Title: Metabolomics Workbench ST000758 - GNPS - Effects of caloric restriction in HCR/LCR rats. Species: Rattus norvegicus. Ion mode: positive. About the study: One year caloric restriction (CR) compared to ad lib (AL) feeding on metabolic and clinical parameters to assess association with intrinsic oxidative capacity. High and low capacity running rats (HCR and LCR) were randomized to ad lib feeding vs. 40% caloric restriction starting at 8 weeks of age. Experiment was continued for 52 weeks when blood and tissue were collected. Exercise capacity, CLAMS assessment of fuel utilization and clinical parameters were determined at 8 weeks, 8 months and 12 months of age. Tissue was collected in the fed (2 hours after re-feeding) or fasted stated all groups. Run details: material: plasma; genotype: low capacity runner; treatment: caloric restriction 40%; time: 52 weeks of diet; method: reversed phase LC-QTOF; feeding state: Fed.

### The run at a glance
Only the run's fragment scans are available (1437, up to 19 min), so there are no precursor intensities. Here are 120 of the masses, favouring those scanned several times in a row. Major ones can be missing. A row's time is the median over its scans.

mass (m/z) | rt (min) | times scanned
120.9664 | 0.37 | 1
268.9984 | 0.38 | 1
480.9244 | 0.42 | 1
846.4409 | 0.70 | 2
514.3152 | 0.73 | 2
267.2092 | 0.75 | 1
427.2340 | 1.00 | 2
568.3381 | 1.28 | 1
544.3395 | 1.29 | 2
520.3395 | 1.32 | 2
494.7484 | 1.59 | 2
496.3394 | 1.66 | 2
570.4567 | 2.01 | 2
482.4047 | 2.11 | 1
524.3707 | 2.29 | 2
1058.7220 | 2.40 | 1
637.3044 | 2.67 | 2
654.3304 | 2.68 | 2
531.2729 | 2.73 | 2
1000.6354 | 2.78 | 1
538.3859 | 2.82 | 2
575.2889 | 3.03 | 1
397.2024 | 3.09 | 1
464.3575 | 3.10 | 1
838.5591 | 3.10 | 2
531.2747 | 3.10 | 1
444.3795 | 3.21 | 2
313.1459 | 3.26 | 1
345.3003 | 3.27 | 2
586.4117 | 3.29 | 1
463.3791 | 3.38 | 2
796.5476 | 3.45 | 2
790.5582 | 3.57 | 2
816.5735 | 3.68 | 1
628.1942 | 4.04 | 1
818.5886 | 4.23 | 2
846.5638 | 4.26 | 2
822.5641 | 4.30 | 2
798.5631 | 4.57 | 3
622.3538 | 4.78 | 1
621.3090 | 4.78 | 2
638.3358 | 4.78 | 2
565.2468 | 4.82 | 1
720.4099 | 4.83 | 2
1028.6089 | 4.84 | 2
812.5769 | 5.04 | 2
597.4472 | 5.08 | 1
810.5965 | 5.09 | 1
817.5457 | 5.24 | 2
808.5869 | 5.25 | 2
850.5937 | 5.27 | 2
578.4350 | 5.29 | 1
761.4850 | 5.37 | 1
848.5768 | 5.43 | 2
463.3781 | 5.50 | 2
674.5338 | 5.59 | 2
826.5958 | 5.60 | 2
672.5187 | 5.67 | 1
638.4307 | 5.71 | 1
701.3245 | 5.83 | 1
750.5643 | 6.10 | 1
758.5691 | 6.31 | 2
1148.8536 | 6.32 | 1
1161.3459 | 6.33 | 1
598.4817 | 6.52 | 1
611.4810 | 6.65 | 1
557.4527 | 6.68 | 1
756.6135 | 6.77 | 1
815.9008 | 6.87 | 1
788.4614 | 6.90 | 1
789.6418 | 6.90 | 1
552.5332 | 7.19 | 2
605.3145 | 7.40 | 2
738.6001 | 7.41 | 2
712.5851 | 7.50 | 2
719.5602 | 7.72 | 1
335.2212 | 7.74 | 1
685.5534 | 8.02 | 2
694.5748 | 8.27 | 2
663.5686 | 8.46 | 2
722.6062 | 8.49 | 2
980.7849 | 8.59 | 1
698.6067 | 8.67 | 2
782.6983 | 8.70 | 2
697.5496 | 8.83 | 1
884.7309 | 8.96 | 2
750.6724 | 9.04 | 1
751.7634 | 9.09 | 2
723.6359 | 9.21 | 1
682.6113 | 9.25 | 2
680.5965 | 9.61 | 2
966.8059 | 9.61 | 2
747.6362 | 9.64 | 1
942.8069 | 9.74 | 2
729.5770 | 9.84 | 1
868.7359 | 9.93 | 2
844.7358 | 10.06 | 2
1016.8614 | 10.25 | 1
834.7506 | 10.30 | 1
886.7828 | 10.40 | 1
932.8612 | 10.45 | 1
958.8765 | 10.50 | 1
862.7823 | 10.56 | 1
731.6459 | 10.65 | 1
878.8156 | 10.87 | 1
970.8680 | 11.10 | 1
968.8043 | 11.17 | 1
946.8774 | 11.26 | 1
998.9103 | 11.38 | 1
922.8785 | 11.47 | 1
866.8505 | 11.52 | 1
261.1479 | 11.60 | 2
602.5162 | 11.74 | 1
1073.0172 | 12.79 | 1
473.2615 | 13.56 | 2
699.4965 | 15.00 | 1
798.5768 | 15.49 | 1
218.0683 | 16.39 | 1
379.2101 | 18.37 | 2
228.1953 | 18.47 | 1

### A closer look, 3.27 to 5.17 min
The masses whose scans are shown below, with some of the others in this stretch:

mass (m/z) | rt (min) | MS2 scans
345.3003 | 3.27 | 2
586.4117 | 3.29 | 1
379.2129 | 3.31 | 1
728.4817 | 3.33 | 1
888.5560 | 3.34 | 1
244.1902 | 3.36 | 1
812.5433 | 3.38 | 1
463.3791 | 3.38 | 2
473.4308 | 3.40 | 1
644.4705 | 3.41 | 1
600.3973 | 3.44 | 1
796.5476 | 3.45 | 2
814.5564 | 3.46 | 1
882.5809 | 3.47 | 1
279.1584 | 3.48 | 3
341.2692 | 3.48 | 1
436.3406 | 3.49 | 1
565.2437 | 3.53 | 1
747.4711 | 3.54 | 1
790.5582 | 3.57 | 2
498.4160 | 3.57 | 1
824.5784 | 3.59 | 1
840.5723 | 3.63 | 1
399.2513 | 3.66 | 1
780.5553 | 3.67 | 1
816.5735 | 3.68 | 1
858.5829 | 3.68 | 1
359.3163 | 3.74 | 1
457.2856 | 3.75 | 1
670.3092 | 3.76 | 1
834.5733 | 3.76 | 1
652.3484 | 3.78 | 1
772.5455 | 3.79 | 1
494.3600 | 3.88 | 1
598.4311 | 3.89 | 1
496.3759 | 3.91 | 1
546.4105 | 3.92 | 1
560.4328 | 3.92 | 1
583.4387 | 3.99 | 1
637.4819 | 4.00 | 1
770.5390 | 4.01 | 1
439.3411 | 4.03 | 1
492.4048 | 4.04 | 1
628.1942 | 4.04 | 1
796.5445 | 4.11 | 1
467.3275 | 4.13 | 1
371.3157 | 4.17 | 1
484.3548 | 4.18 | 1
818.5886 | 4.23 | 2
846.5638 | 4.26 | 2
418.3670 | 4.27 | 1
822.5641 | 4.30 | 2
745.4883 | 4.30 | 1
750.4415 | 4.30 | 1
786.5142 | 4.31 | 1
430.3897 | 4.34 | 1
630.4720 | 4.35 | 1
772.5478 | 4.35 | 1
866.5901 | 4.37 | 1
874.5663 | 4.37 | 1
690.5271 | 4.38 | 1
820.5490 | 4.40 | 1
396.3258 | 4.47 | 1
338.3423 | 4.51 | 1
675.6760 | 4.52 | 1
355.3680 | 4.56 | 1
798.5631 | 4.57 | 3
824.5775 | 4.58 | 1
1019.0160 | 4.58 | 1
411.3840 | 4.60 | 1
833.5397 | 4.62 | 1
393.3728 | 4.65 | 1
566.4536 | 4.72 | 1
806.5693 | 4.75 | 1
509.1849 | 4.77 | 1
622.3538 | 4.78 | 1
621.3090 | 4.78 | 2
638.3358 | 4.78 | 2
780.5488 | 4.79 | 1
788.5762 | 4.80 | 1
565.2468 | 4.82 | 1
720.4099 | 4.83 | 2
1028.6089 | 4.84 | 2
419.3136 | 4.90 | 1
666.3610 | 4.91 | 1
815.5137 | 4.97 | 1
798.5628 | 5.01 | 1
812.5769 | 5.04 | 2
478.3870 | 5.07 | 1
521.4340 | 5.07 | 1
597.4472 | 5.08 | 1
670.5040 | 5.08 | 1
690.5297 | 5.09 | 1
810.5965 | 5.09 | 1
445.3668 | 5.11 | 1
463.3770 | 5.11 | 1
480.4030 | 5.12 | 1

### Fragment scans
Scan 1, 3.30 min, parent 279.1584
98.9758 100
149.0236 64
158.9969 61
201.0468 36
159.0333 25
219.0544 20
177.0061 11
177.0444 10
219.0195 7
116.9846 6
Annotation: Reads as calcium adduct ion (CaC10H27N2O4+). Estimated probability 0.73.

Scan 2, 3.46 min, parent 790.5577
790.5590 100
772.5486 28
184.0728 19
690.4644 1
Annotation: Best ion formula, uncertain: C42H81NO10P+. Estimated probability 0.90.
Peaks: 790.5590 C42H81NO10P+ precursor; 772.5486 C42H79NO9P+; 184.0728 C5H15NO4P+

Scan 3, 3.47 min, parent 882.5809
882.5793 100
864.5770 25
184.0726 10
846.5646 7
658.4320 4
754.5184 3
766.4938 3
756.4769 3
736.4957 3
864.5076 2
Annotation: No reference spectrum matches. No formula scored well. Losses from the precursor: H2O to 864.5770, 2 H2O to 846.5646.

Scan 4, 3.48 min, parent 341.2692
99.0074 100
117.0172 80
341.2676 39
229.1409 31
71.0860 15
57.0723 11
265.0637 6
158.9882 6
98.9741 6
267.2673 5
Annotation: [M+H]+ of C20H36O4, probably Bis(2-ethylhexyl), CCCCC(CC)COC(=O)C=CC(=O)OCC(CC)CCCC. Estimated probability 0.79.
Peaks: 341.2676 C20H37O4+ precursor; 267.2673 C18H35O+; 117.0172 C4H5O4+; 99.0074 C4H3O3+; 71.0860 C5H11+
Ranked candidates for C20H36O4 [M+H]+: Bis(2-ethylhexyl), CCCCC(CC)COC(=O)C=CC(=O)OCC(CC)CCCC (79%); other (21%)

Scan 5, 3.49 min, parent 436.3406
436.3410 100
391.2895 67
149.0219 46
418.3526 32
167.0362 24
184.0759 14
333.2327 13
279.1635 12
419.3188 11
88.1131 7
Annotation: Best ion formula, uncertain: C26H46NO4+. A better scan would help confirm this.

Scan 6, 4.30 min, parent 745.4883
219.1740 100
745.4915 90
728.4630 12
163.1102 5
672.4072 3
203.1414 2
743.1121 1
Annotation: [M+NH4]+ of C44H61N3O6; best candidate, uncertain: CC(C)(C)c1cc(Cn2c(=O)n(Cc3cc(C(C)(C)C)c(O)c(C(C)(C)C)c3)c(=O)n(Cc3cc(C(C)(C)C)c(O)c(C(C)(C)C)c3)c2=O)ccc1O. Estimated probability 0.67. Class: Benzene and substituted derivatives.
Peaks: 745.4915 C44H65N4O6+ precursor; 728.4630 C44H62N3O6+; 219.1740 C15H23O+
Ranked candidates for C44H61N3O6 [M+NH4]+: CC(C)(C)c1cc(Cn2c(=O)n(Cc3cc(C(C)(C)C)c(O)c(C(C)(C)C)c3)c(=O)n(Cc3cc(C(C)(C)C)c(O)c(C(C)(C)C)c3)c2=O)ccc1O (67%); other (33%)

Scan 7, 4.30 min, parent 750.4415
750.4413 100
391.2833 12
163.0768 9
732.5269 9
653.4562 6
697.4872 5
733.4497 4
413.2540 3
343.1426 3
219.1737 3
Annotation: Appears at about the same time as scan 6, and together they fit one molecule, C44H61N3O6, as [M+NH4]+ there and [M+Na]+ here. [M+Na]+ of C44H61N3O6; best candidate, uncertain: CC(C)(C)c1cc(Cn2c(=O)n(Cc3cc(C(C)(C)C)c(O)c(C(C)(C)C)c3)c(=O)n(Cc3cc(C(C)(C)C)c(O)c(C(C)(C)C)c3)c2=O)ccc1O. Another ion of the same compound would help confirm this. Estimated probability 0.61.
Peaks: 750.4413 C44H61N3NaO6+ precursor; 219.1737 C15H23O+

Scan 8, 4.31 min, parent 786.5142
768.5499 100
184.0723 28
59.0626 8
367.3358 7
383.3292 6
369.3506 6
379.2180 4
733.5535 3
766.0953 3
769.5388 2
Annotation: Best ion formula, uncertain: C46H68N5O6+. Another ion of the same compound would help confirm this.

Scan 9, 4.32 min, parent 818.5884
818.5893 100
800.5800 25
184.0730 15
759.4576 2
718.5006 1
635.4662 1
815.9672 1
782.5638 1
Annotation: Ion C44H85NO10P+, likely [M+H]+ of C44H84NO10P; structure open. A better scan would help confirm this. Estimated probability 0.74.
Peaks: 818.5893 C44H85NO10P+ precursor; 800.5800 C44H83NO9P+; 718.5006 C38H73NO9P+; 635.4662 C34H68O8P+; 184.0730 C5H15NO4P+

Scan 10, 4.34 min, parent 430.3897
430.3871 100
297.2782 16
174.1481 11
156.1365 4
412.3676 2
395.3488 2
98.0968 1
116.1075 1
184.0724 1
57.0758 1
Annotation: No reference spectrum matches. Tentative formulas, best first: C25H52NO4+, score 0.59. Under C25H52NO4+: assigned product ions: 297.2782 C19H37O2+, 174.1481 C9H20NO2+, 116.1075 C6H14NO+, 98.0968 C6H12N+.

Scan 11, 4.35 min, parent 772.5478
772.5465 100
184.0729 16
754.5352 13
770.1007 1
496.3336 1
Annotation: Likely the lipid PC 34:3;O (C42H78NO9P, [M+H]+). Estimated probability 0.82.
Peaks: 772.5465 C42H79NO9P+ precursor; 754.5352 C42H77NO8P+; 184.0729 C5H15NO4P+

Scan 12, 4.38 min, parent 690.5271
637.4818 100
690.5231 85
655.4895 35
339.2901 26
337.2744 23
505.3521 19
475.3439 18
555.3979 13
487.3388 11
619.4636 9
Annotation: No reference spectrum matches. Tentative formulas, best first: C41H72NO7+, score 0.44. Losses from the precursor: H2O + NH3 to 655.4895.

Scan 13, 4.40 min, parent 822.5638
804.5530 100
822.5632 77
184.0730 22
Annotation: Ion C46H81NO9P+, likely [M+H]+ of C46H80NO9P; structure open. Estimated probability 0.95. Class: Glycerophospholipids.
Peaks: 822.5632 C46H81NO9P+ precursor; 804.5530 C46H79NO8P+; 184.0730 C5H15NO4P+

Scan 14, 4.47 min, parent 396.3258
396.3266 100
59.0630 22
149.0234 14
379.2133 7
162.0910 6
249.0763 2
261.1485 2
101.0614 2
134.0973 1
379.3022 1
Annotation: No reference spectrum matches. No formula scored well. Low-mass fragments fit 134.0973 C9H12N+.

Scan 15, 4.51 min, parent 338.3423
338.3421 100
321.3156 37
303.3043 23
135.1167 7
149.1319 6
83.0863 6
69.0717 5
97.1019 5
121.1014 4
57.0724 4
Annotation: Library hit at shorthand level: FA 22:1 amide | C22H43NO | [M+H]+. The chain is known only by its carbons and double bonds.
Peaks: 338.3421 C22H44NO+ precursor; 321.3156 C22H41O+; 303.3043 C22H39+; 149.1319 C11H17+; 135.1167 C10H15+; 121.1014 C9H13+; 97.1019 C7H13+; 83.0863 C6H11+

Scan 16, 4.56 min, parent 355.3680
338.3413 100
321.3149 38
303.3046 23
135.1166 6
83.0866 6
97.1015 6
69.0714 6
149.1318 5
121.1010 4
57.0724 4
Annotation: Elutes with scan 15, and together they fit one molecule, C22H43NO, as [M+H]+ there and [M+NH4]+ here. That would make the ion C22H47N2O+.
Peaks: 338.3413 C22H44NO+; 149.1318 C11H17+; 135.1166 C10H15+; 121.1010 C9H13+; 97.1015 C7H13+; 83.0866 C6H11+

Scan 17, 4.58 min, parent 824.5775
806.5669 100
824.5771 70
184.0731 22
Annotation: A weak lead: PC O-38:6;O2, C46H82NO9P, [M+H]+. Estimated probability 0.64.
Peaks: 824.5771 C46H83NO9P+ precursor; 806.5669 C46H81NO8P+; 184.0731 C5H15NO4P+

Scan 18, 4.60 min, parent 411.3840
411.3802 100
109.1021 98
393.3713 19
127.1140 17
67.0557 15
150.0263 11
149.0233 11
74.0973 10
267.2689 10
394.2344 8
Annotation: Best ion formula, uncertain: C26H51O3+. A better scan would help confirm this. Estimated probability 0.72.
Peaks: 411.3802 C26H51O3+ precursor; 393.3713 C26H49O2+; 267.2689 C18H35O+; 109.1021 C8H13+
Ranked candidates for C26H50O3 [M+H]+: 6-(oxiran-2-yl)hexyl octadecanoate, CCCCCCCCCCCCCCCCCC(=O)OCCCCCCC1CO1 (7%); 5-(6-oxotridecan-5-yloxy)tridecan-6-one, CCCCCCCC(=O)C(CCCC)OC(CCCC)C(=O)CCCCCCC (3%); other (90%)

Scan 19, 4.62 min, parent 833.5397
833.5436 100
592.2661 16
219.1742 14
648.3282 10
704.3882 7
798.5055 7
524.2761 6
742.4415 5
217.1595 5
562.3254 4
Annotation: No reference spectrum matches. No formula scored well. Losses from the precursor: H2O + NH3 to 798.5055.

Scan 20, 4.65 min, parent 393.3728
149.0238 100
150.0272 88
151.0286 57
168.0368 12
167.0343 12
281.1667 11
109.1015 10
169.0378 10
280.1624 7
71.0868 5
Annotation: Best ion formula, uncertain: C26H49O2+. Another ion of the same compound would help confirm this. Much of the strong signal is not assigned to this ion.

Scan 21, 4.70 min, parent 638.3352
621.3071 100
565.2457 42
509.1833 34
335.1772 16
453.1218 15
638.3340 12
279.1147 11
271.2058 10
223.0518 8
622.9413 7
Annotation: Best ion formula, uncertain: C33H54NO7P2+. Estimated probability 0.59.
Peaks: 638.3340 C33H54NO7P2+ precursor; 621.3071 C33H51O7P2+; 565.2457 C29H43O7P2+; 509.1833 C25H35O7P2+; 453.1218 C21H27O7P2+; 279.1147 C15H20O3P+; 271.2058 C19H27O+; 223.0518 C11H12O3P+
Ranked candidates for C33H50O7P2 [M+NH4]+: CC(C)(C)c1ccc(OP2OCC3(CO2)COP(=O)(Oc2ccc(C(C)(C)C)cc2C(C)(C)C)OC3)c(C(C)(C)C)c1 (39%); other (61%)

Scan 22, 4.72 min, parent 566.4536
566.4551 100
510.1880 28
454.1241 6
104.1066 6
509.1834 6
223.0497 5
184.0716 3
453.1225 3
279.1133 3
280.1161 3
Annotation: Best ion formula, uncertain: C30H65NO6P+.

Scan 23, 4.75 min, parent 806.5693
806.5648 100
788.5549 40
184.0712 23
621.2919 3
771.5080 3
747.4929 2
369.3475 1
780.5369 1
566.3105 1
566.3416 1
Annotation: Ion C46H81NO8P+, likely [M+H]+ of C46H80NO8P; structure open. Estimated probability 0.75. Class: Glycerophospholipids. A better scan would help confirm this.
Peaks: 806.5648 C46H81NO8P+ precursor; 788.5549 C46H79NO7P+; 747.4929 C43H72O8P+

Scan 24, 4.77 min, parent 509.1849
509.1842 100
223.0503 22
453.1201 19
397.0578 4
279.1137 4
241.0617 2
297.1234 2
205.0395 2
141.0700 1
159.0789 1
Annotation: Likely metal adduct ion. Estimated probability 0.66.

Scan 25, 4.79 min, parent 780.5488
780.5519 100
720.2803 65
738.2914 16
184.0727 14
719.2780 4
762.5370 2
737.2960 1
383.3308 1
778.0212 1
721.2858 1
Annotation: Best ion formula, uncertain: C44H79NO8P+.

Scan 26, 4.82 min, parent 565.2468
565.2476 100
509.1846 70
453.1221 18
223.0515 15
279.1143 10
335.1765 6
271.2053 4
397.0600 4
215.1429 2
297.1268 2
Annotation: Best ion formula, uncertain: C29H43O7P2+. Estimated probability 0.58.
Peaks: 565.2476 C29H43O7P2+ precursor; 509.1846 C25H35O7P2+; 453.1221 C21H27O7P2+; 397.0600 C17H19O7P2+; 279.1143 C15H20O3P+; 271.2053 C19H27O+; 223.0515 C11H12O3P+

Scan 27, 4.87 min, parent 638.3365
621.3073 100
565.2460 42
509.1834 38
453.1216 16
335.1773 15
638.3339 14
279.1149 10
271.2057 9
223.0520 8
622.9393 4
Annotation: Best ion formula, uncertain: C33H54NO7P2+. Estimated probability 0.59.
Peaks: 638.3339 C33H54NO7P2+ precursor; 621.3073 C33H51O7P2+; 565.2460 C29H43O7P2+; 509.1834 C25H35O7P2+; 453.1216 C21H27O7P2+; 271.2057 C19H27O+; 223.0520 C11H12O3P+
Ranked candidates for C33H50O7P2 [M+NH4]+: CC(C)(C)c1ccc(OP2OCC3(CO2)COP(=O)(Oc2ccc(C(C)(C)C)cc2C(C)(C)C)OC3)c(C(C)(C)C)c1 (39%); other (61%)

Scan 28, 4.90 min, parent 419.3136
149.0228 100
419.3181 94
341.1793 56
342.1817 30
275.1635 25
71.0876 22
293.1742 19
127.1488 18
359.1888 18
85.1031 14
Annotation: Tentatively Diisononyl phthalate, CC(C)CCCCCCOC(=O)c1ccccc1C(=O)OCCCCCCC(C)C or a related isomer (C26H42O4, [M+H]+). Estimated probability 0.63.
Peaks: 419.3181 C26H43O4+ precursor; 293.1742 C17H25O4+; 275.1635 C17H23O3+; 149.0228 C8H5O3+; 127.1488 C9H19+
Ranked candidates for C26H42O4 [M+H]+: Diisononyl phthalate, CC(C)CCCCCCOC(=O)c1ccccc1C(=O)OCCCCCCC(C)C (40%); Bis(3,5,5-trimethylhexyl) phthalate, CC(CCOC(=O)c1ccccc1C(=O)OCCC(C)CC(C)(C)C)CC(C)(C)C (9%); Dinonyl phthalate, CCCCCCCCCOC(=O)c1ccccc1C(=O)OCCCCCCCCC (4%); bis(3,4,4-trimethylhexyl) benzene-1,2-dicarboxylate, CCC(C)(C)C(C)CCOC(=O)c1ccccc1C(=O)OCCC(C)C(C)(C)CC (3%); bis(4,5,5-trimethylhexyl) benzene-1,2-dicarboxylate, CC(CCCOC(=O)c1ccccc1C(=O)OCCCC(C)C(C)(C)C)C(C)(C)C (3%); other (41%)

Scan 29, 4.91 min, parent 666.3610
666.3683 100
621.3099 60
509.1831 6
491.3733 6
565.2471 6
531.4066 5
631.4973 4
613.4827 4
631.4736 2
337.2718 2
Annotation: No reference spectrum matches. Tentative formulas, best first: C38H52NO9+, score 0.15.

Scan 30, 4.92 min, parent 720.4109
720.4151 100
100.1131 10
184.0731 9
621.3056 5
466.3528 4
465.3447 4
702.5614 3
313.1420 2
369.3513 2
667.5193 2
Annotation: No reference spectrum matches. No formula scored well. Low-mass fragments fit 100.1131 C6H14N+.

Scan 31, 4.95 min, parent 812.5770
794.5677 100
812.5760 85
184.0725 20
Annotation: Best ion formula, uncertain: C45H83NO9P+.
Peaks: 812.5760 C45H83NO9P+ precursor; 794.5677 C45H81NO8P+; 184.0725 C5H15NO4P+

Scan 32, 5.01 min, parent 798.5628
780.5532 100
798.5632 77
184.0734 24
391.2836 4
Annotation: Ion C44H81NO9P+, likely [M+H]+ of C44H80NO9P; structure open. Estimated probability 0.83.
Peaks: 798.5632 C44H81NO9P+ precursor; 780.5532 C44H79NO8P+; 391.2836 C24H39O4+; 184.0734 C5H15NO4P+

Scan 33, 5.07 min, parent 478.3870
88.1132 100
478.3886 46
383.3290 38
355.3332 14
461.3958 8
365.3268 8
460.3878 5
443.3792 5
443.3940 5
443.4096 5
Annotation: Composition C29H52NO4+; not identified further. A better scan would help confirm this. Estimated probability 0.95.
Peaks: 478.3886 C29H52NO4+ precursor; 383.3290 C27H43O+; 88.1132 C5H14N+

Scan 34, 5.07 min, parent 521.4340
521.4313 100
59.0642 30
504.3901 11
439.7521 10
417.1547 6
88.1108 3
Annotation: Best ion formula, uncertain: C31H57N2O4+. Another ion of the same compound would help confirm this.

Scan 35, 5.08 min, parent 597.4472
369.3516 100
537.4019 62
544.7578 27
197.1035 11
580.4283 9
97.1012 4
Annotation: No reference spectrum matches. Tentative formulas, best first: C33H61N2O7+, score 0.08.

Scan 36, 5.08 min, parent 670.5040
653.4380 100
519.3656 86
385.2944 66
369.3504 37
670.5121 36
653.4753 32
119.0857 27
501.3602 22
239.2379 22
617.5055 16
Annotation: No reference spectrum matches. No formula scored well. Low-mass fragments fit 119.0857 C9H11+.

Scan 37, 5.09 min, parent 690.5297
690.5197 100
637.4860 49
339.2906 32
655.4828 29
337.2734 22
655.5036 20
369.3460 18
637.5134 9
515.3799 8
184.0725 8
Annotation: Best ion formula, uncertain: C41H72NO7+. Estimated probability 0.54.
Peaks: 637.4860 C41H65O5+; 339.2906 C21H39O3+; 337.2734 C21H37O3+

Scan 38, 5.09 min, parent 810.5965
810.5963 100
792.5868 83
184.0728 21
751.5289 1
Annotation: Best ion formula, uncertain: C46H85NO8P+. Estimated probability 0.63.
Peaks: 810.5963 C46H85NO8P+ precursor; 792.5868 C46H83NO7P+; 184.0728 C5H15NO4P+

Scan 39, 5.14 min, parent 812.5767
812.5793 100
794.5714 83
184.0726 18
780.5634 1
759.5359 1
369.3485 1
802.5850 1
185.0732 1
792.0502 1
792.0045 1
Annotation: Ion C45H83NO9P+, likely [M+H]+ of C45H82NO9P; structure open. Estimated probability 0.87. Class: Glycerophospholipids.
Peaks: 812.5793 C45H83NO9P+ precursor; 794.5714 C45H81NO8P+; 184.0726 C5H15NO4P+

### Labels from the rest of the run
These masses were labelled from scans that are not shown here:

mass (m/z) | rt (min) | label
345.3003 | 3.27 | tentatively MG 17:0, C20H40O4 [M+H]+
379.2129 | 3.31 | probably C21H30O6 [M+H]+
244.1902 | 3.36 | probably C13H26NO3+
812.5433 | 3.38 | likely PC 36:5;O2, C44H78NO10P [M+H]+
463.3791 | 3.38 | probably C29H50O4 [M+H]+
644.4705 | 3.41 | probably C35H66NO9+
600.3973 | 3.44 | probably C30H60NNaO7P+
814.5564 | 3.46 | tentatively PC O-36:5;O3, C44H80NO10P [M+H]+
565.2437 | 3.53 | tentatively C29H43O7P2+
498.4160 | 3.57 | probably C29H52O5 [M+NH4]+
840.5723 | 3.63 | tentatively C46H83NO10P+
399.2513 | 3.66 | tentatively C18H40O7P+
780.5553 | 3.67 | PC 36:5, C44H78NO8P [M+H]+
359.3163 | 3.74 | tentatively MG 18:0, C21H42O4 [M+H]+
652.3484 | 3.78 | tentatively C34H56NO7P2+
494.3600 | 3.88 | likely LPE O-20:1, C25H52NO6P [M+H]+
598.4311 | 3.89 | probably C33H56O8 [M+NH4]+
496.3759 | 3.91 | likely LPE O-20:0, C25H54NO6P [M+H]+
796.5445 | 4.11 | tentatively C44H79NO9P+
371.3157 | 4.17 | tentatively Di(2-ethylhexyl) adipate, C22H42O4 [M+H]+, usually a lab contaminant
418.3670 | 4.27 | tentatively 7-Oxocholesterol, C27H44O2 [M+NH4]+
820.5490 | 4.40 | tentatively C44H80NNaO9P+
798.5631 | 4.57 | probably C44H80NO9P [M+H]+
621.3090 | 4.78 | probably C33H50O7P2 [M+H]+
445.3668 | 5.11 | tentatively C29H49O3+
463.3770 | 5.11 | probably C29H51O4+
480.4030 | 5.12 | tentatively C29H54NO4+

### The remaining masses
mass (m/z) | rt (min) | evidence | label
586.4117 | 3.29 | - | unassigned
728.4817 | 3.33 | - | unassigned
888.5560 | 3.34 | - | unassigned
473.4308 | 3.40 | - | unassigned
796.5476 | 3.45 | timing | probably [M+H-H2O]+ of the molecule that gives 814.5564 (tentatively PC O-36:5;O3)
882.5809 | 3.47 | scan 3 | unassigned
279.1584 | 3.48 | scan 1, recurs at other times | probably a calcium adduct ion (perhaps background, or a peak's tail)
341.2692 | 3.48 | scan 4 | likely Bis(2-ethylhexyl), C20H36O4 [M+H]+, usually a lab contaminant
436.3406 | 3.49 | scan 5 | tentatively C26H46NO4+
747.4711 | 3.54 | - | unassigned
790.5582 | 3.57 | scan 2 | tentatively C42H81NO10P+
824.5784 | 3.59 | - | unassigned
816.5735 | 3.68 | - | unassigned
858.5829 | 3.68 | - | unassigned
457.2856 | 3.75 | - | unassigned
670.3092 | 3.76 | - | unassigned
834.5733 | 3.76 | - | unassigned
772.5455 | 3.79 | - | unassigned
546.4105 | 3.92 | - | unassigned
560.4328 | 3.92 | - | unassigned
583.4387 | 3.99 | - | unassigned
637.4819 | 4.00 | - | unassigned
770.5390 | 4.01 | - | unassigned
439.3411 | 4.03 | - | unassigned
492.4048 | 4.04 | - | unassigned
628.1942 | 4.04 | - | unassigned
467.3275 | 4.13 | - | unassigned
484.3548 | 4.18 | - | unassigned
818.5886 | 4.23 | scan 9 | probably C44H84NO10P [M+H]+
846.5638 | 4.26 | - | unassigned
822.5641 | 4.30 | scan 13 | probably C46H80NO9P [M+H]+
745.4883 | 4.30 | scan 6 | tentatively CC(C)(C)c1cc(Cn2c(=O)n(Cc3cc(C(C)(C)C)c(O)c(C(C)(C)C)c3)c(=O)n(Cc3cc(C(C)(C)C)c(O)c(C(C)(C)C)c3)c2=O)ccc1O, C44H61N3O6 [M+NH4]+, usually a lab contaminant
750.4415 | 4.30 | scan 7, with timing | probably [M+Na]+ of the molecule that gives 745.4883 (C44H61N3O6), usually a lab contaminant
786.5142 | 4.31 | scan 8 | tentatively C46H68N5O6+
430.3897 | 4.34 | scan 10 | unassigned
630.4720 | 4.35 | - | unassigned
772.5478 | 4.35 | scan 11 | likely PC 34:3;O, C42H78NO9P [M+H]+
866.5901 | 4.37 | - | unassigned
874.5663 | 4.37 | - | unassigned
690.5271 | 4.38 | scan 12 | unassigned
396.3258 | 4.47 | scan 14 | unassigned
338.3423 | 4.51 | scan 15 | putatively FA 22:1 amide, C22H43NO [M+H]+, usually a lab contaminant
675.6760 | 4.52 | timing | probably [2M+H]+ of the molecule that gives 338.3423 (putatively FA 22:1 amide), usually a lab contaminant
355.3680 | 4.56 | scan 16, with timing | probably [M+NH4]+ of the molecule that gives 338.3423 (putatively FA 22:1 amide), usually a lab contaminant
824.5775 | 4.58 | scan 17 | tentatively PC O-38:6;O2, C46H82NO9P [M+H]+
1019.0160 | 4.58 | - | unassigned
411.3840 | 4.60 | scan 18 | tentatively C26H51O3+
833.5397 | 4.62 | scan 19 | unassigned
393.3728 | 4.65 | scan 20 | tentatively C26H49O2+ (the spectrum may be mixed)
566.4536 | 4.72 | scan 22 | tentatively C30H65NO6P+
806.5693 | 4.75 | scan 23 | probably C46H80NO8P [M+H]+
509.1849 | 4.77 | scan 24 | probably a metal adduct ion
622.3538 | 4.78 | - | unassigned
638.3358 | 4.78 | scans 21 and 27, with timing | probably [M+NH4]+ of the molecule that gives 621.3090 (C33H50O7P2)
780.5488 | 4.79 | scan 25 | tentatively C44H79NO8P+
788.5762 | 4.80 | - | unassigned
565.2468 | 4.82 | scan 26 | tentatively C29H43O7P2+
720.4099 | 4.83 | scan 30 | unassigned
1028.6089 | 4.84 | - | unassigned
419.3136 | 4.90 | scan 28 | tentatively Diisononyl phthalate or an isomer, C26H42O4 [M+H]+, usually a lab contaminant
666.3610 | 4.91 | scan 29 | unassigned
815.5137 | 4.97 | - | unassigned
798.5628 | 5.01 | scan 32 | probably C44H80NO9P [M+H]+
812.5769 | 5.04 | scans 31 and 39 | probably C45H82NO9P [M+H]+
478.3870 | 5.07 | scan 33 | probably C29H52NO4+
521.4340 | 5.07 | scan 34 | tentatively C31H57N2O4+
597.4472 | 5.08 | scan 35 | unassigned
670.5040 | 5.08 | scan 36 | unassigned
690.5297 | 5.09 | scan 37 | tentatively C41H72NO7+
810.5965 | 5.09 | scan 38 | tentatively C46H85NO8P+

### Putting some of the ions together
- At 3.46 min, 2 masses probably come from one molecule, tentatively PC O-36:5;O3 (C44H80NO10P): 814.5564 [M+H]+ and 796.5476 [M+H-H2O]+.
- At 4.30 min, 2 masses probably come from one molecule, tentatively CC(C)(C)c1cc(Cn2c(=O)n(Cc3cc(C(C)(C)C)c(O)c(C(C)(C)C)c3)c(=O)n(Cc3cc(C(C)(C)C)c(O)c(C(C)(C)C)c3)c2=O)ccc1O (C44H61N3O6), usually a lab contaminant: 745.4883 [M+NH4]+ and 750.4415 [M+Na]+.
- At 4.51 min, 3 masses probably come from one molecule, putatively FA 22:1 amide (C22H43NO), usually a lab contaminant: 338.3423 [M+H]+, 355.3680 [M+NH4]+ and 675.6760 [2M+H]+.
- At 4.78 min, 2 masses probably come from one molecule, C33H50O7P2: 621.3090 [M+H]+ and 638.3358 [M+NH4]+.